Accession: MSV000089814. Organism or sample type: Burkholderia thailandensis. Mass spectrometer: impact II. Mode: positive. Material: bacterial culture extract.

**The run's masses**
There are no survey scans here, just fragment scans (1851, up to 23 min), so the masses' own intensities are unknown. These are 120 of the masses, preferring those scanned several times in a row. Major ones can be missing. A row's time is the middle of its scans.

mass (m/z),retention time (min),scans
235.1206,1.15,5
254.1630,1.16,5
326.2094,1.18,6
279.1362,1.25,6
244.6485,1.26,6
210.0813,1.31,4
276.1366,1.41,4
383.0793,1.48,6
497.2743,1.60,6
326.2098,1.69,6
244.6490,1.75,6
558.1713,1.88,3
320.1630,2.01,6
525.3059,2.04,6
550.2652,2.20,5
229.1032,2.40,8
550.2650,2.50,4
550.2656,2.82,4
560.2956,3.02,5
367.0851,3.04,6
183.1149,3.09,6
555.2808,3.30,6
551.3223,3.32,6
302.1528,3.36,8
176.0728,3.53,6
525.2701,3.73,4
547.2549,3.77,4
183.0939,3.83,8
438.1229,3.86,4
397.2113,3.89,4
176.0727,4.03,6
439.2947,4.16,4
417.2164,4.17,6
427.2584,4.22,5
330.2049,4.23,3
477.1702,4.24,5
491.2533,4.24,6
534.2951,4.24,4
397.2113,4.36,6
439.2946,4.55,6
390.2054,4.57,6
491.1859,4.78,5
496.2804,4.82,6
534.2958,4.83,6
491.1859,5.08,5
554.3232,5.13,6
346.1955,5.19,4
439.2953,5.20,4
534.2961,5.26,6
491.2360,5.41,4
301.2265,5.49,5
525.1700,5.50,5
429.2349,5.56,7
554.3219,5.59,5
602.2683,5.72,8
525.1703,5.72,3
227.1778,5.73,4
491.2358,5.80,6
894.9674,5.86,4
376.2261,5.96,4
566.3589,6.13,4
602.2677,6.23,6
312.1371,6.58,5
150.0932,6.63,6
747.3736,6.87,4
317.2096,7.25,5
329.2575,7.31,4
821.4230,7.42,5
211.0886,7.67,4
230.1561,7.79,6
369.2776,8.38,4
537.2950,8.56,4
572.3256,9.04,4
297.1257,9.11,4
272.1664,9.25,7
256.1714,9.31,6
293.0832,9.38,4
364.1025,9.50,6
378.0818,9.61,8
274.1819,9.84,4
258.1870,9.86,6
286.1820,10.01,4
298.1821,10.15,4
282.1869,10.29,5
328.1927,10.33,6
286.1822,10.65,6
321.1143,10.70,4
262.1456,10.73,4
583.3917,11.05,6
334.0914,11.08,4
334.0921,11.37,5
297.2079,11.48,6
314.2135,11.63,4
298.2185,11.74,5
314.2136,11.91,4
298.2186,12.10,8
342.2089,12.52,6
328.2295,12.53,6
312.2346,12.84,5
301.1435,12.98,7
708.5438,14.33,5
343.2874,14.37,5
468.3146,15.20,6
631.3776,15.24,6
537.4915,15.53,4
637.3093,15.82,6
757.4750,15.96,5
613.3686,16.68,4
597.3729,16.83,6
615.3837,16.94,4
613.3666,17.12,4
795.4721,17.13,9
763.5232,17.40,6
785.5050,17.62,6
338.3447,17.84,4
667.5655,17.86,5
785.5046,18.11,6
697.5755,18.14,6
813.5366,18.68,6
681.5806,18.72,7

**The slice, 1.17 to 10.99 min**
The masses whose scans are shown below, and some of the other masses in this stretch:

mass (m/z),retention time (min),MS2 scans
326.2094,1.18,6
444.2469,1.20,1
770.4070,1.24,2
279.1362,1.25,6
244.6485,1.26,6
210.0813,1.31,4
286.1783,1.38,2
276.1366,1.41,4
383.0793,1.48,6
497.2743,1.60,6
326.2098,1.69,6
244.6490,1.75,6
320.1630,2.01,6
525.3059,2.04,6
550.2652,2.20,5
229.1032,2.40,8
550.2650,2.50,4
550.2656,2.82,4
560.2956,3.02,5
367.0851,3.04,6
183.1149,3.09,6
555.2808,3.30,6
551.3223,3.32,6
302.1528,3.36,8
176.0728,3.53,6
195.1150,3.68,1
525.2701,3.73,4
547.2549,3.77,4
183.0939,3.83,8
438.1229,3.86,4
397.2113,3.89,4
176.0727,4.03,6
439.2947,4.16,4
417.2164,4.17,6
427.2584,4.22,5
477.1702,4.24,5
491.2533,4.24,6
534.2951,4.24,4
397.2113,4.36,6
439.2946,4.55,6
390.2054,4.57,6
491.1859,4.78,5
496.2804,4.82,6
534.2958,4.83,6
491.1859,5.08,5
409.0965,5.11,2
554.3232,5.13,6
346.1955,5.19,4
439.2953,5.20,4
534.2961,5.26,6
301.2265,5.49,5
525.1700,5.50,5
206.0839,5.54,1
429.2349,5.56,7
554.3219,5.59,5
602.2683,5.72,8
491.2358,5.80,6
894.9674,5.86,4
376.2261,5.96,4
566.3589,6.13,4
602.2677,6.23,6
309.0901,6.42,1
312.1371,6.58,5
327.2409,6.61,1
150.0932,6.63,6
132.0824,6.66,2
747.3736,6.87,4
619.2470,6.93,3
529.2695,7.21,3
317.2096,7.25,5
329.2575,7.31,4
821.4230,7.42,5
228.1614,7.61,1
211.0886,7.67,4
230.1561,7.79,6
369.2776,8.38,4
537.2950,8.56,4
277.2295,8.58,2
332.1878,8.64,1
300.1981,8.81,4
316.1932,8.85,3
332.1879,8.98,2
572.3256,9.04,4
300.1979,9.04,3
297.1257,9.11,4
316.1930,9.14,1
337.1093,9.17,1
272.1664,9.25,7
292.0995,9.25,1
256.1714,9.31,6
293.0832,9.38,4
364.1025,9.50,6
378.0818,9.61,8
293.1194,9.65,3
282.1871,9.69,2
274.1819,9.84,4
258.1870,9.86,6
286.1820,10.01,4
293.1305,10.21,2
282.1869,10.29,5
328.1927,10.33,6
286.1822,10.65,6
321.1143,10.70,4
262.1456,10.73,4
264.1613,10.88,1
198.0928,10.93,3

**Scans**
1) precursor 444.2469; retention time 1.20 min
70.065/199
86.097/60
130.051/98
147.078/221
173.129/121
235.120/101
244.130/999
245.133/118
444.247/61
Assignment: Ion C19H34N5O7+, likely [M+H]+ of C19H33N5O7; structure open.
Structure candidates for C19H33N5O7 [M+H]+, most likely first:
  CCC(C)C(NC(=O)C(N)CO)C(=O)N1CCCC1C(=O)NC(CCC(N)=O)C(=O)O (in silico), p=0.13
  CC(C)CC(NC(=O)C(N)CO)C(=O)N1CCCC1C(=O)NC(CCC(N)=O)C(=O)O (in silico), p=0.06
  something else, p=0.81
Annotated peaks:
  444.247 C19H34N5O7+ precursor
  244.130 C10H18N3O4+
  173.129 C8H17N2O2+
  147.078 C5H11N2O3+
  130.051 C5H8NO3+
  86.097 C5H12N+
  70.065 C4H8N+

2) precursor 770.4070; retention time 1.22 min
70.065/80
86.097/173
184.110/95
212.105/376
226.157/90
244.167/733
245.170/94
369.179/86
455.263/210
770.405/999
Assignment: Ion C33H56N9O12+, likely [M+H]+ of C33H55N9O12; structure open. Class: Peptidomimetics.
Structure candidates for C33H55N9O12 [M+H]+, most likely first:
  CCC(C)C(NC(=O)C(CC(=O)O)NC(=O)C(N)CO)C(=O)N1CCCC1C(=O)NC(CC(N)=O)C(=O)N1CCCC1C(=O)NC(CCCCN)C(=O)O (in silico), p=0.06
  CC(C)CC(NC(=O)C(CC(=O)O)NC(=O)C(N)CO)C(=O)N1CCCC1C(=O)NC(CC(N)=O)C(=O)N1CCCC1C(=O)NC(CCCCN)C(=O)O (in silico), p=0.04
  something else, p=0.90
Annotated peaks:
  770.405 C33H56N9O12+ precursor
  244.167 C11H22N3O3+
  226.157 C11H20N3O2+
  212.105 C9H14N3O3+
  86.097 C5H12N+
  70.065 C4H8N+

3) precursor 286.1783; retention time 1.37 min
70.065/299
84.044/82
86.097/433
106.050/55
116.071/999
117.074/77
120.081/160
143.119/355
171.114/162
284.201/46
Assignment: Ion C13H24N3O4+, likely [M+H]+ of C13H23N3O4; structure open. Class: Carboxylic acids and derivatives.
Structure candidates for C13H23N3O4 [M+H]+, most likely first:
  Gly-Leu-Pro, CC(C)CC(NC(=O)CN)C(=O)N1CCCC1C(=O)O, p=0.26
  Gly-Ile-Pro, CCC(C)C(NC(=O)CN)C(=O)N1CCCC1C(=O)O, p=0.11
  CC(C)CC(N)C(=O)NCC(=O)N1CCCC1C(=O)O, p=0.05
  something else, p=0.58
Annotated peaks:
  171.114 C8H15N2O2+
  143.119 C7H15N2O+
  120.081 C8H10N+
  116.071 C5H10NO2+
  106.050 C3H8NO3+
  86.097 C5H12N+
  84.044 C4H6NO+
  70.065 C4H8N+

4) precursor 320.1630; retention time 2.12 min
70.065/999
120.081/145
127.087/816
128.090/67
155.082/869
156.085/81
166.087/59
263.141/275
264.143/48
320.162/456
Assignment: Ion formula C16H22N3O4+; adduct and structure open.
Annotated peaks:
  320.162 C16H22N3O4+ precursor
  263.141 C14H19N2O3+ (loss of C2H3NO)
  166.087 C9H12NO2+
  155.082 C7H11N2O2+
  127.087 C6H11N2O+
  120.081 C8H10N+
  70.065 C4H8N+

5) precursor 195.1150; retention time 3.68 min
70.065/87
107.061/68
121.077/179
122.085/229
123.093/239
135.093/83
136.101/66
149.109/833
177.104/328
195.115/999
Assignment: Ion C10H15N2O2+, likely [M+H]+ of C10H14N2O2; structure open. Class: Diazines.
Structure candidates for C10H14N2O2 [M+H]+, most likely first:
  4-(5,6-dimethylpyrazin-2-yl)butanoic acid, Cc1ncc(CCCC(=O)O)nc1C, p=0.10
  Cc1cnc(C)c(CCCC(=O)O)n1 (in silico), p=0.07
  Cc1cnc(CCCC(=O)O)c(C)n1 (in silico), p=0.04
  something else, p=0.79
Annotated peaks:
  195.115 C10H15N2O2+ precursor
  177.104 C10H13N2O+ (loss of H2O)
  149.109 C9H13N2+ (loss of CH2O2)
  135.093 C8H11N2+ (loss of C2H4O2)
  123.093 C7H11N2+ (loss of C3H4O2)
  122.085 C7H10N2+•
  121.077 C7H9N2+ (loss of C3H6O2)
  107.061 C6H7N2+ (loss of C4H8O2)
  70.065 C4H8N+

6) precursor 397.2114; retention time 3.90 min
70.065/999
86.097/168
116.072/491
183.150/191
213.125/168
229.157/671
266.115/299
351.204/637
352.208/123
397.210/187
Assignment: Ion C18H29N4O6+, likely [M+H]+ of C18H28N4O6; structure open. Class: Polypeptides.
Structure candidates for C18H28N4O6 [M+H]+, most likely first:
  CC(C)CC(NC(=O)CNC(=O)C1CCC(=O)N1)C(=O)N1CCCC1C(=O)O (in silico), p=0.07
  CCC(C)C(NC(=O)CNC(=O)C1CCC(=O)N1)C(=O)N1CCCC1C(=O)O (in silico), p=0.06
  something else, p=0.87
Annotated peaks:
  397.210 C18H29N4O6+ precursor
  351.204 C17H27N4O4+ (loss of CH2O2)
  266.115 C12H16N3O4+
  229.157 C11H21N2O3+
  213.125 C10H17N2O3+
  183.150 C10H19N2O+
  116.072 C5H10NO2+
  86.097 C5H12N+
  70.065 C4H8N+

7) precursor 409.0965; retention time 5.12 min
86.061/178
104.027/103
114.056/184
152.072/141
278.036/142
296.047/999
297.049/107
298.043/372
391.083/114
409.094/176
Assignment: Ion C16H23Cl2N2O6+, likely [M+H]+ of C16H22Cl2N2O6; structure open.
Structure candidates for C16H22Cl2N2O6 [M+H]+, most likely first:
  CC(=O)NC(C)C(=O)NC1C2CC(O)CC(O)=C2C(=O)OC1(C)C(Cl)Cl (in silico), p=0.18
  something else, p=0.82
Annotated peaks:
  409.094 C16H23Cl2N2O6+ precursor
  391.083 C16H21Cl2N2O5+ (loss of H2O)
  296.047 C11H16Cl2NO4+
  278.036 C11H14Cl2NO3+
  152.072 C8H10NO2+
  114.056 C5H8NO2+
  104.027 C4H7ClN+
  86.061 C4H8NO+

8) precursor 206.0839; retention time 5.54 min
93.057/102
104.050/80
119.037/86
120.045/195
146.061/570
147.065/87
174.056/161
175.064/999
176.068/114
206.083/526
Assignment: Ion C11H12NO3+, likely [M+H]+ of C11H11NO3; structure open.
Annotated peaks:
  206.083 C11H12NO3+ precursor
  175.064 C10H9NO2+•
  174.056 C10H8NO2+ (loss of CH4O)
  146.061 C9H8NO+ (loss of C2H4O2)
  120.045 C7H6NO+ (loss of C4H6O2)
  104.050 C7H6N+
  93.057 C6H7N+•

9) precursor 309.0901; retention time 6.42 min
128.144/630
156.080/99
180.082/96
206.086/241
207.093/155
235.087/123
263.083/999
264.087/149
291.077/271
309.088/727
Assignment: Ion C17H13N2O4+, likely [M+H]+ of C17H12N2O4; structure open. Class: Harmala alkaloids.
Structure candidates for C17H12N2O4 [M+H]+, most likely first:
  Flazin, O=C(O)c1cc2c([nH]c3ccccc32)c(-c2ccc(CO)o2)n1, p=0.47
  Chaetominedione, O=c1[nH]c(=O)c(-c2ccc(CO)o2)c2[nH]c3ccccc3cc1-2, p=0.10
  O=C(O)c1cccc2[nH]c(C=Cc3ccc4c(c3)OOC4)nc12, p=0.08
  O=C1c2ncccc2-c2[nH]c(=O)c3cc(CO)c(CO)cc3c21, p=0.03
  something else, p=0.32
Annotated peaks:
  309.088 C17H13N2O4+ precursor
  291.077 C17H11N2O3+ (loss of H2O)
  263.083 C16H11N2O2+ (loss of CH2O2)
  235.087 C15H11N2O+ (loss of C2H2O3)
  207.093 C14H11N2+
  206.086 C14H10N2+•
  180.082 C13H10N+

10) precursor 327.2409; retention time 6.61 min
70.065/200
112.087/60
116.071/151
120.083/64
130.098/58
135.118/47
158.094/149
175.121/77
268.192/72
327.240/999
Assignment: Ion C16H31N4O3+, likely [M+H]+ of C16H30N4O3; structure open. Class: Carboxylic acids and derivatives.
Annotated peaks:
  327.240 C16H31N4O3+ precursor
  268.192 C15H26NO3+ (loss of CH5N3)
  158.094 C6H12N3O2+
  135.118 C10H15+
  130.098 C5H12N3O+
  116.071 C5H10NO2+
  112.087 C5H10N3+
  70.065 C4H8N+

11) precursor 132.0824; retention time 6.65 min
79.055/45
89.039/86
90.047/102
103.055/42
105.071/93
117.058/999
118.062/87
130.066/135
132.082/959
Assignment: Ion formula C9H10N+; adduct and structure open.
Annotated peaks:
  132.082 C9H10N+ precursor
  117.058 C8H7N+•
  105.071 C8H9+ (loss of HCN)
  103.055 C8H7+ (loss of CH3N)
  90.047 C7H6+•
  89.039 C7H5+ (loss of C2H5N)
  79.055 C6H7+ (loss of C3H3N)

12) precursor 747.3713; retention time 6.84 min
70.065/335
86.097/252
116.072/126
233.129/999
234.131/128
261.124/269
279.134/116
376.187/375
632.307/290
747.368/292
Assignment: Ion C39H51N6O9+, likely [M+H]+ of C39H50N6O9; structure open. Class: Polypeptides.
Structure candidates for C39H50N6O9 [M+H]+, most likely first:
  CC(C)CC(NC(=O)C(Cc1ccccc1)NC(=O)C1CCC(=O)N1)C(=O)N1CCCC1C(=O)NC(Cc1ccc(O)cc1)C(=O)N1CCCC1C(=O)O (in silico), p=0.16
  something else, p=0.84
Annotated peaks:
  747.368 C39H51N6O9+ precursor
  632.307 C38H40N4O5+•
  279.134 C14H19N2O4+
  261.124 C14H17N2O3+
  233.129 C13H17N2O2+
  116.072 C5H10NO2+
  86.097 C5H12N+
  70.065 C4H8N+

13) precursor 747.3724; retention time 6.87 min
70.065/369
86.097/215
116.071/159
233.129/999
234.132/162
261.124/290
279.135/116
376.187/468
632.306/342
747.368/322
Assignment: Ion C39H51N6O9+, likely [M+H]+ of C39H50N6O9; structure open. Class: Polypeptides.
Structure candidates for C39H50N6O9 [M+H]+, most likely first:
  CC(C)CC(NC(=O)C(Cc1ccccc1)NC(=O)C1CCC(=O)N1)C(=O)N1CCCC1C(=O)NC(Cc1ccc(O)cc1)C(=O)N1CCCC1C(=O)O (in silico), p=0.18
  something else, p=0.82
Annotated peaks:
  747.368 C39H51N6O9+ precursor
  632.306 C38H40N4O5+•
  233.129 C13H17N2O2+
  116.071 C5H10NO2+
  86.097 C5H12N+
  70.065 C4H8N+

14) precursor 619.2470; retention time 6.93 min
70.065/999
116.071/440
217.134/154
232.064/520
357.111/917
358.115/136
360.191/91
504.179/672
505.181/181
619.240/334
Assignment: Ion C29H39N4O9S+, likely [M+H]+ of C29H38N4O9S; structure open. Class: Carboxylic acids and derivatives.
Annotated peaks:
  619.240 C29H39N4O9S+ precursor
  504.179 C27H26N3O7+
  232.064 C9H14NO4S+
  217.134 C13H17N2O+
  116.071 C5H10NO2+
  70.065 C4H8N+

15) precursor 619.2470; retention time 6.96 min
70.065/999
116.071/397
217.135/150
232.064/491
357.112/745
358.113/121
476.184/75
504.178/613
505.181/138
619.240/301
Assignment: Ion C29H39N4O9S+, likely [M+H]+ of C29H38N4O9S; structure open. Class: Carboxylic acids and derivatives.
Annotated peaks:
  619.240 C29H39N4O9S+ precursor
  504.178 C27H26N3O7+
  476.184 C26H26N3O6+
  232.064 C9H14NO4S+
  217.135 C13H17N2O+
  116.071 C5H10NO2+
  70.065 C4H8N+

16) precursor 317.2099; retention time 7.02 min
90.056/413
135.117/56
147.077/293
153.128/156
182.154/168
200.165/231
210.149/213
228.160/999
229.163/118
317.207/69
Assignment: Ion C15H29N2O5+, likely [M+H]+ of C15H28N2O5; structure open. Class: Carboxylic acids and derivatives.
Structure candidates for C15H28N2O5 [M+H]+, most likely first:
  CCCCCCCC(O)CC(=O)NCC(=O)NC(C)C(=O)O (in silico), p=0.21
  something else, p=0.79
Annotated peaks:
  317.207 C15H29N2O5+ precursor
  228.160 C12H22NO3+ (loss of C3H7NO2)
  210.149 C12H20NO2+
  200.165 C11H22NO2+
  182.154 C11H20NO+
  153.128 C10H17O+
  147.077 C5H11N2O3+
  135.117 C10H15+
  90.056 C3H8NO2+

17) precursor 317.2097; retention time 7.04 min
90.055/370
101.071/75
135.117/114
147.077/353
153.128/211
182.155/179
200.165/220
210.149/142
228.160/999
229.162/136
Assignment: Ion C15H29N2O5+, likely [M+H]+ of C15H28N2O5; structure open. Class: Carboxylic acids and derivatives.
Structure candidates for C15H28N2O5 [M+H]+, most likely first:
  CCCCCCCC(O)CC(=O)NCC(=O)NC(C)C(=O)O (in silico), p=0.21
  something else, p=0.79
Annotated peaks:
  228.160 C12H22NO3+ (loss of C3H7NO2)
  210.149 C12H20NO2+
  200.165 C11H22NO2+
  182.155 C11H20NO+
  153.128 C10H17O+
  147.077 C5H11N2O3+
  135.117 C10H15+
  101.071 C4H9N2O+
  90.055 C3H8NO2+

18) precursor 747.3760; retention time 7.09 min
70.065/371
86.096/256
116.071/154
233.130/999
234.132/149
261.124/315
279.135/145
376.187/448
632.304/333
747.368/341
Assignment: Ion C39H51N6O9+, likely [M+H]+ of C39H50N6O9; structure open. Class: Polypeptides.
Structure candidates for C39H50N6O9 [M+H]+, most likely first:
  CC(C)CC(NC(=O)C(Cc1ccccc1)NC(=O)C1CCC(=O)N1)C(=O)N1CCCC1C(=O)NC(Cc1ccc(O)cc1)C(=O)N1CCCC1C(=O)O (in silico), p=0.16
  something else, p=0.84
Annotated peaks:
  747.368 C39H51N6O9+ precursor
  261.124 C14H17N2O3+
  233.130 C13H17N2O2+
  116.071 C5H10NO2+
  86.096 C5H12N+
  70.065 C4H8N+

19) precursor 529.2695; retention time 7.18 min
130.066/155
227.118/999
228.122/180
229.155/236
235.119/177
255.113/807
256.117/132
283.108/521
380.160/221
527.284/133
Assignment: Ion formula C27H37N4O7+; adduct and structure open. This ion alone may not settle the call.
Annotated peaks:
  283.108 C16H15N2O3+
  255.113 C15H15N2O2+
  229.155 C11H21N2O3+
  227.118 C14H15N2O+
  130.066 C9H8N+

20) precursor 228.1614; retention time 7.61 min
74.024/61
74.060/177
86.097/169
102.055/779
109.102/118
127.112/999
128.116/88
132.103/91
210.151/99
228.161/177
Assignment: Ion formula C12H22NO3+; adduct and structure open. Class: Carboxylic acids and derivatives.
Annotated peaks:
  228.161 C12H22NO3+ precursor
  210.151 C12H20NO2+ (loss of H2O)
  132.103 C6H14NO2+ (loss of C6H8O)
  127.112 C8H15O+
  109.102 C8H13+
  102.055 C4H8NO2+
  86.097 C5H12N+
  74.060 C3H8NO+
  74.024 C2H4NO2+

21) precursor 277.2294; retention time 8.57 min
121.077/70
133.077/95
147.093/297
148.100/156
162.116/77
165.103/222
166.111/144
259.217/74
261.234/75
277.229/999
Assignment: Ion formula C17H29N2O+; adduct and structure open.
Annotated peaks:
  277.229 C17H29N2O+ precursor
  259.217 C17H27N2+ (loss of H2O)
  166.111 C9H14N2O+•
  165.103 C9H13N2O+
  162.116 C10H14N2+•
  148.100 C9H12N2+•
  147.093 C9H11N2+
  133.077 C8H9N2+
  121.077 C7H9N2+

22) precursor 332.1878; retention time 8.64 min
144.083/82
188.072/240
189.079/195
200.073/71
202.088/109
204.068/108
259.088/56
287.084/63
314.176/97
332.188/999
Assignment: Ion formula C19H26NO4+; adduct and structure open.
Annotated peaks:
  332.188 C19H26NO4+ precursor
  314.176 C19H24NO3+ (loss of H2O)
  204.068 C11H10NO3+
  202.088 C12H12NO2+
  189.079 C11H11NO2+•
  188.072 C11H10NO2+

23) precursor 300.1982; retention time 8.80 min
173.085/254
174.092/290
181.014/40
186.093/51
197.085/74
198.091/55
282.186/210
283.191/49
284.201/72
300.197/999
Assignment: Ion C19H26NO2+, likely [M+H]+ of C19H25NO2; structure open. Class: Quinolines and derivatives.
Structure candidates for C19H25NO2 [M+H]+, most likely first:
  CCCCCCC=CCc1c(C)c(O)c2ccccc2[n+]1[O-], p=0.15
  2-[(E)-1-hydroxynon-2-enyl]-3-methyl-1H-quinolin-4-one, CCCCCCC=CC(O)c1[nH]c2ccccc2c(=O)c1C, p=0.06
  CCCCCCC1OC1Cc1[nH]c2ccccc2c(=O)c1C (in silico), p=0.03
  CCCCCCCC(=O)Cc1[nH]c2ccccc2c(=O)c1C (in silico), p=0.03
  something else, p=0.73
Annotated peaks:
  300.197 C19H26NO2+ precursor
  282.186 C19H24NO+ (loss of H2O)
  198.091 C13H12NO+
  197.085 C13H11NO+•
  186.093 C12H12NO+
  174.092 C11H12NO+
  173.085 C11H11NO+•

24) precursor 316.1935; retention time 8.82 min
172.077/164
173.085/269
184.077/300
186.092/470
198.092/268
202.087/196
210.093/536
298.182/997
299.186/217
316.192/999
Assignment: C19H26NO3+ fits the precursor's mass; [M+H]+ of C19H25NO3. Structure not assigned.
Annotated peaks:
  316.192 C19H26NO3+ precursor
  298.182 C19H24NO2+ (loss of H2O)
  202.087 C12H12NO2+
  198.092 C13H12NO+
  186.092 C12H12NO+
  184.077 C12H10NO+
  173.085 C11H11NO+•
  172.077 C11H10NO+

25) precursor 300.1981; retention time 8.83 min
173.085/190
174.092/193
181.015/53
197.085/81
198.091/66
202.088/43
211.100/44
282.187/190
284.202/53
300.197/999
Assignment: Ion C19H26NO2+, likely [M+H]+ of C19H25NO2; structure open. Class: Quinolines and derivatives.
Structure candidates for C19H25NO2 [M+H]+, most likely first:
  CCCCCCC=CCc1c(C)c(O)c2ccccc2[n+]1[O-], p=0.15
  2-[(E)-1-hydroxynon-2-enyl]-3-methyl-1H-quinolin-4-one, CCCCCCC=CC(O)c1[nH]c2ccccc2c(=O)c1C, p=0.06
  CCCCCCC1OC1Cc1[nH]c2ccccc2c(=O)c1C (in silico), p=0.03
  CCCCCCCC(=O)Cc1[nH]c2ccccc2c(=O)c1C (in silico), p=0.03
  something else, p=0.73
Annotated peaks:
  300.197 C19H26NO2+ precursor
  282.187 C19H24NO+ (loss of H2O)
  211.100 C14H13NO+•
  202.088 C12H12NO2+ (loss of C7H14)
  197.085 C13H11NO+•
  174.092 C11H12NO+
  173.085 C11H11NO+•

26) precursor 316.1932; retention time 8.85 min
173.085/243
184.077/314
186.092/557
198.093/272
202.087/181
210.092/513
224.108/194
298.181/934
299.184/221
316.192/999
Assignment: Formula C19H25NO3 ([M+H]+), rings plus double bonds: 8. No structure assigned.
Annotated peaks:
  316.192 C19H26NO3+ precursor
  298.181 C19H24NO2+ (loss of H2O)
  202.087 C12H12NO2+
  198.093 C13H12NO+
  186.092 C12H12NO+
  184.077 C12H10NO+
  173.085 C11H11NO+•

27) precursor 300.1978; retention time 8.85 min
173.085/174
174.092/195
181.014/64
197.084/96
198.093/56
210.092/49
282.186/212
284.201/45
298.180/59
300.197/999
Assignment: Ion C19H26NO2+, likely [M+H]+ of C19H25NO2; structure open. Class: Quinolines and derivatives.
Structure candidates for C19H25NO2 [M+H]+, most likely first:
  CCCCCCC=CCc1c(C)c(O)c2ccccc2[n+]1[O-], p=0.15
  2-[(E)-1-hydroxynon-2-enyl]-3-methyl-1H-quinolin-4-one, CCCCCCC=CC(O)c1[nH]c2ccccc2c(=O)c1C, p=0.06
  CCCCCCC1OC1Cc1[nH]c2ccccc2c(=O)c1C (in silico), p=0.03
  CCCCCCCC(=O)Cc1[nH]c2ccccc2c(=O)c1C (in silico), p=0.03
  something else, p=0.73
Annotated peaks:
  300.197 C19H26NO2+ precursor
  282.186 C19H24NO+ (loss of H2O)
  198.093 C13H12NO+
  197.084 C13H11NO+•
  174.092 C11H12NO+
  173.085 C11H11NO+•

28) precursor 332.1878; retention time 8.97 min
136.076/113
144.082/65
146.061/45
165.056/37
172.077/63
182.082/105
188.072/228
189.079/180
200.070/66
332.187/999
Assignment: Ion formula C19H26NO4+; adduct and structure open.
Annotated peaks:
  332.187 C19H26NO4+ precursor
  189.079 C11H11NO2+•
  188.072 C11H10NO2+
  182.082 C9H12NO3+
  172.077 C11H10NO+
  165.056 C9H9O3+
  146.061 C9H8NO+
  144.082 C10H10N+
  136.076 C8H10NO+

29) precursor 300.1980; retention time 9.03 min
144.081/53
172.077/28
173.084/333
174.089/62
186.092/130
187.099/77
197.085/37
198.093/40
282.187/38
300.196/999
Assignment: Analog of HMHQ (CCCCCCCc1[nH]c2ccccc2c(=O)c1C); mass difference +42.0106, +C2H2O. So [M+H]+ of C19H25NO2. The link is tentative.
Annotated peaks:
  300.196 C19H26NO2+ precursor
  186.092 C12H12NO+
  173.084 C11H11NO+•
  172.077 C11H10NO+
  144.081 C10H10N+

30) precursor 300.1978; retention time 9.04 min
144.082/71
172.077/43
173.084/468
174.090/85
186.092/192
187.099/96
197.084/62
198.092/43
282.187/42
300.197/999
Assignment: Ion C19H26NO2+, likely [M+H]+ of C19H25NO2; structure open. Class: Quinolines and derivatives.
Annotated peaks:
  300.197 C19H26NO2+ precursor
  282.187 C19H24NO+ (loss of H2O)
  198.092 C13H12NO+
  197.084 C13H11NO+•
  186.092 C12H12NO+
  173.084 C11H11NO+•
  172.077 C11H10NO+
  144.082 C10H10N+

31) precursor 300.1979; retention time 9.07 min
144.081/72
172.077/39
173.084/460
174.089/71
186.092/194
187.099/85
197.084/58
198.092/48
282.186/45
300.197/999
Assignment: Ion C19H26NO2+, likely [M+H]+ of C19H25NO2; structure open. Class: Quinolines and derivatives.
Annotated peaks:
  300.197 C19H26NO2+ precursor
  282.186 C19H24NO+ (loss of H2O)
  198.092 C13H12NO+
  197.084 C13H11NO+•
  187.099 C12H13NO+•
  186.092 C12H12NO+
  173.084 C11H11NO+•
  172.077 C11H10NO+
  144.081 C10H10N+

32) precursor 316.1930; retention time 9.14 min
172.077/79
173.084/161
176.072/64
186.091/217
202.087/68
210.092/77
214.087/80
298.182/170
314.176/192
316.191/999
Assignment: Ion C19H26NO3+, likely [M+H]+ of C19H25NO3; structure open. Class: Quinolines and derivatives.
Annotated peaks:
  316.191 C19H26NO3+ precursor
  298.182 C19H24NO2+ (loss of H2O)
  214.087 C13H12NO2+
  202.087 C12H12NO2+
  186.091 C12H12NO+
  176.072 C10H10NO2+
  173.084 C11H11NO+•
  172.077 C11H10NO+

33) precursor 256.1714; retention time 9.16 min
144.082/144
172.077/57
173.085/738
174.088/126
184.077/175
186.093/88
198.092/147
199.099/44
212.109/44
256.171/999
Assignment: Ion formula C17H22NO+; adduct and structure open. Class: Quinolines and derivatives.
Annotated peaks:
  256.171 C17H22NO+ precursor
  212.109 C14H14NO+ (loss of C3H8)
  198.092 C13H12NO+ (loss of C4H10)
  186.093 C12H12NO+ (loss of C5H10)
  184.077 C12H10NO+ (loss of C5H12)
  173.085 C11H11NO+•
  172.077 C11H10NO+ (loss of C6H12)
  144.082 C10H10N+

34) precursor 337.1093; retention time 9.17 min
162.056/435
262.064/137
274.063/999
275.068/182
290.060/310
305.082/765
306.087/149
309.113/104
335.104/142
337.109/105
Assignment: Ion formula C20H17O5+; adduct and structure open.
Annotated peaks:
  309.113 C19H17O4+ (loss of CO)
  305.082 C19H13O4+ (loss of CH4O)
  290.060 C18H10O4+•
  274.063 C18H10O3+•
  262.064 C17H10O3+•

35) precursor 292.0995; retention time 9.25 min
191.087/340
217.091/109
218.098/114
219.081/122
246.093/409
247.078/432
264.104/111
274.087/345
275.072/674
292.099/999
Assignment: Ion C18H14NO3+, likely [M+H]+ of C18H13NO3; structure open.
Annotated peaks:
  292.099 C18H14NO3+ precursor
  275.072 C18H11O3+ (loss of NH3)
  274.087 C18H12NO2+ (loss of H2O)
  264.104 C17H14NO2+ (loss of CO)
  247.078 C17H11O2+ (loss of CH3NO)
  246.093 C17H12NO+ (loss of CH2O2)
  219.081 C16H11O+ (loss of C2H3NO2)
  218.098 C16H12N+ (loss of C2H2O3)
  217.091 C16H11N+•
  191.087 C15H11+

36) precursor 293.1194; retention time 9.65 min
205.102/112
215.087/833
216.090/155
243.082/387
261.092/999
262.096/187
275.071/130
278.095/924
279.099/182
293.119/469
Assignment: Ion C19H17O3+, likely [M+H]+ of C19H16O3; structure open. Class: Benzene and substituted derivatives.
Annotated peaks:
  293.119 C19H17O3+ precursor
  278.095 C18H14O3+•
  261.092 C18H13O2+ (loss of CH4O)
  243.082 C18H11O+
  215.087 C17H11+ (loss of C2H6O3)
  205.102 C16H13+ (loss of C3H4O3)

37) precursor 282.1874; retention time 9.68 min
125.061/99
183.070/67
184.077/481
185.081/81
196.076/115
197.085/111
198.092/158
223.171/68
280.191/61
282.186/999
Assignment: The ion is best explained as C19H24NO+.
Annotated peaks:
  282.186 C19H24NO+ precursor
  198.092 C13H12NO+ (loss of C6H12)
  197.085 C13H11NO+•
  196.076 C13H10NO+ (loss of C6H14)
  184.077 C12H10NO+ (loss of C7H14)
  183.070 C12H9NO+•

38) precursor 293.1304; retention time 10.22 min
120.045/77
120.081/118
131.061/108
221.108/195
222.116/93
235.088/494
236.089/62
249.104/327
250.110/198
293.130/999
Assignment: Ion C18H17N2O2+, likely [M+H]+ of C18H16N2O2; structure open.
Annotated peaks:
  293.130 C18H17N2O2+ precursor
  250.110 C16H14N2O+•
  249.104 C16H13N2O+ (loss of C2H4O)
  235.088 C15H11N2O+ (loss of C3H6O)
  222.116 C15H14N2+•
  221.108 C15H13N2+ (loss of C3H4O2)
  131.061 C8H7N2+
  120.081 C8H10N+
  120.045 C7H6NO+

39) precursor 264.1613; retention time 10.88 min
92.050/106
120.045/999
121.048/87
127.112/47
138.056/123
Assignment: Ion C15H22NO3+, likely [M+H]+ of C15H21NO3; structure open. Class: Benzene and substituted derivatives.
Structure candidates for C15H21NO3 [M+H]+, most likely first:
  N-octanoylanthranilic acid, CCCCCCCC(=O)Nc1ccccc1C(=O)O, p=0.35
  octanoyl 2-aminobenzoate, CCCCCCCC(=O)OC(=O)c1ccccc1N, p=0.07
  something else, p=0.58
Annotated peaks:
  138.056 C7H8NO2+
  127.112 C8H15O+
  120.045 C7H6NO+
  92.050 C6H6N+

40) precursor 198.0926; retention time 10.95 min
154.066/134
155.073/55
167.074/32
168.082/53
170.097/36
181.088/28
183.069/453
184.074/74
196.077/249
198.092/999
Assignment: Ion formula C13H12NO+; adduct and structure open.
Annotated peaks:
  198.092 C13H12NO+ precursor
  183.069 C12H9NO+•
  170.097 C12H12N+ (loss of CO)
  168.082 C12H10N+ (loss of CH2O)
  155.073 C11H9N+•
  154.066 C11H8N+ (loss of C2H4O)

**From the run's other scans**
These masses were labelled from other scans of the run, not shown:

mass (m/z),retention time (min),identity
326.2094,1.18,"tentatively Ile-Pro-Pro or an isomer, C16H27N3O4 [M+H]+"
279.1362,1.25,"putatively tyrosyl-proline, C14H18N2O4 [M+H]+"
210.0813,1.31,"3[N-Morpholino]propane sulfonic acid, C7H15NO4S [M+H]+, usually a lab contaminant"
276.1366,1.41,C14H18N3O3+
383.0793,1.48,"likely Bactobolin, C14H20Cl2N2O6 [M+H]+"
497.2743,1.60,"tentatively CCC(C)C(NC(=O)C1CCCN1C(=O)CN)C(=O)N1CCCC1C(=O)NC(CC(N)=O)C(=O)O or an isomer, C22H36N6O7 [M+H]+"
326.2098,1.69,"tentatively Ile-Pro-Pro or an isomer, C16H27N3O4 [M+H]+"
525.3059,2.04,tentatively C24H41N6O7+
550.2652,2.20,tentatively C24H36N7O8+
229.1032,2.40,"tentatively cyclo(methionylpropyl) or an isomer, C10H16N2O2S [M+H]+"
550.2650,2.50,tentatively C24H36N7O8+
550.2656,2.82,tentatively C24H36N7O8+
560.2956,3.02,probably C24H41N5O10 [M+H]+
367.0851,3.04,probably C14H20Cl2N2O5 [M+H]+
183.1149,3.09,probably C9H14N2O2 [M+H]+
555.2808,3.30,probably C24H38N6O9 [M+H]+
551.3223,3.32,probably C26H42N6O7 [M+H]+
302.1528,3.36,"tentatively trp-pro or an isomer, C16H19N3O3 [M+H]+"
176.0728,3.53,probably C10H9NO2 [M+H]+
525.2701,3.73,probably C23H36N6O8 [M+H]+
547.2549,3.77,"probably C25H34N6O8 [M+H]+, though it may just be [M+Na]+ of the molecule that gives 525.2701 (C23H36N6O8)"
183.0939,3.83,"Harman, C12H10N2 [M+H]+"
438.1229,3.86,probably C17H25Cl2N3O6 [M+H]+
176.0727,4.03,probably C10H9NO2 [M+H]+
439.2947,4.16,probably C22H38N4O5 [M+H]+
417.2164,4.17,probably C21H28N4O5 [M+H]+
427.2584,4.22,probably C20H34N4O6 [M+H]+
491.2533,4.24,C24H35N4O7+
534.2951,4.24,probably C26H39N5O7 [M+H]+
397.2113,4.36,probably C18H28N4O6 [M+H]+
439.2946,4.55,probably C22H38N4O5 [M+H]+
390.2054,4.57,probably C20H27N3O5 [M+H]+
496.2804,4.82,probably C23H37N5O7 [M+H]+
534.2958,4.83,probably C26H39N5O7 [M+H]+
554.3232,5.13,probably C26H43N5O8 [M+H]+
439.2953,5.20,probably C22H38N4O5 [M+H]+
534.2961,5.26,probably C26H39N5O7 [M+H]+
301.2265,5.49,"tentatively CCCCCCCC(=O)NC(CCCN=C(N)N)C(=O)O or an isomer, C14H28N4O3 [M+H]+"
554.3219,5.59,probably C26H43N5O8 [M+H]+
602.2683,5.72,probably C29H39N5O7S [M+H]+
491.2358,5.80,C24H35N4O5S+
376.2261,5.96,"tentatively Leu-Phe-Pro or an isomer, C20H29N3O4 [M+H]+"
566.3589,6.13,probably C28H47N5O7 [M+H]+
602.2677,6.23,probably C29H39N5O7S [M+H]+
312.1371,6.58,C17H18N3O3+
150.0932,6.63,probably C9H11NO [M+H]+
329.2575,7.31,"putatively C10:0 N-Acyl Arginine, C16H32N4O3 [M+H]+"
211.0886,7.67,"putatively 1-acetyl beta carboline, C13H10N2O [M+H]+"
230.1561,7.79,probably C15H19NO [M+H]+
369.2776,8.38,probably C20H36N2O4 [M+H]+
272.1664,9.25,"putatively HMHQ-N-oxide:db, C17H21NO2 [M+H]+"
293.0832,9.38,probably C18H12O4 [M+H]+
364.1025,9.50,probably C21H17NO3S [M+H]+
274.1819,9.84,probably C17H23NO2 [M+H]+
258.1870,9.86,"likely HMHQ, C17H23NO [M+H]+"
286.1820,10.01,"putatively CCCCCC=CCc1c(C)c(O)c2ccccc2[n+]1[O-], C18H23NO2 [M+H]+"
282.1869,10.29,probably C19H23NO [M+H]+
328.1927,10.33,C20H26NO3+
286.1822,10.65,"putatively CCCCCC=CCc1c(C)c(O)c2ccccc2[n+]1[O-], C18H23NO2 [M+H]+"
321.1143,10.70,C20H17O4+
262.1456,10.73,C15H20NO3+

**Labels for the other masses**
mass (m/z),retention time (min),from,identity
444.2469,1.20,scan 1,probably C19H33N5O7 [M+H]+
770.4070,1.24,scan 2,probably C33H55N9O12 [M+H]+
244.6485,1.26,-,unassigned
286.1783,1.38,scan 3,probably C13H23N3O4 [M+H]+
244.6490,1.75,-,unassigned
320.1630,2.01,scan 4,C16H22N3O4+
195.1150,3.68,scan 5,probably C10H14N2O2 [M+H]+
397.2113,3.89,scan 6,probably C18H28N4O6 [M+H]+
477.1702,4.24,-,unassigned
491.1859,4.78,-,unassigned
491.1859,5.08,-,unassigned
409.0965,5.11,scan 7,probably C16H22Cl2N2O6 [M+H]+
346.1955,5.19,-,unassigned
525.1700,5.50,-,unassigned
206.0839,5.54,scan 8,probably C11H11NO3 [M+H]+
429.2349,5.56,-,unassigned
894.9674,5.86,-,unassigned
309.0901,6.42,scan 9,probably C17H12N2O4 [M+H]+
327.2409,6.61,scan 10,probably C16H30N4O3 [M+H]+
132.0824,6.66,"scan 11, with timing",probably [M+H-H2O]+ of the molecule that gives 150.0932 (C9H11NO)
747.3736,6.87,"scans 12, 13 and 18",probably C39H50N6O9 [M+H]+
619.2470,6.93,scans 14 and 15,probably C29H38N4O9S [M+H]+
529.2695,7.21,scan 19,probably C27H37N4O7+
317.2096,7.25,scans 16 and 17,probably C15H28N2O5 [M+H]+
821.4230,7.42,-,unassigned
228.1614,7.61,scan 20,C12H22NO3+
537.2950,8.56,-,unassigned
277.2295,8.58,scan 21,C17H29N2O+
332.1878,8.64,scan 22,C19H26NO4+
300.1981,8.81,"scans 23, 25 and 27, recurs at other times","probably C19H25NO2 [M+H]+ (perhaps background, or a peak's tail)"
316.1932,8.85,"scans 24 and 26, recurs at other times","probably C19H25NO3 [M+H]+ (perhaps background, or a peak's tail)"
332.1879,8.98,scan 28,C19H26NO4+
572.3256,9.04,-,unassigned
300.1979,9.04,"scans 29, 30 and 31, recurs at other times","probably C19H25NO2 [M+H]+ (perhaps background, or a peak's tail)"
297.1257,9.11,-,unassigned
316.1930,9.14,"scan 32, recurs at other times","probably C19H25NO3 [M+H]+ (perhaps background, or a peak's tail)"
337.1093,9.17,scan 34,C20H17O5+
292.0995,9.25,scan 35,probably C18H13NO3 [M+H]+
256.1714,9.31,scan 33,C17H22NO+
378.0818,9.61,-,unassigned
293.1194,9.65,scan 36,probably C19H16O3 [M+H]+
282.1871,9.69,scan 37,C19H24NO+
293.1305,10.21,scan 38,probably C18H16N2O2 [M+H]+
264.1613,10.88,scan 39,probably C15H21NO3 [M+H]+
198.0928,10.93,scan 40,C13H12NO+

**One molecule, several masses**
- At 6.63 min, 2 masses probably come from one molecule, C9H11NO: 150.0932 [M+H]+ and 132.0824 [M+H-H2O]+.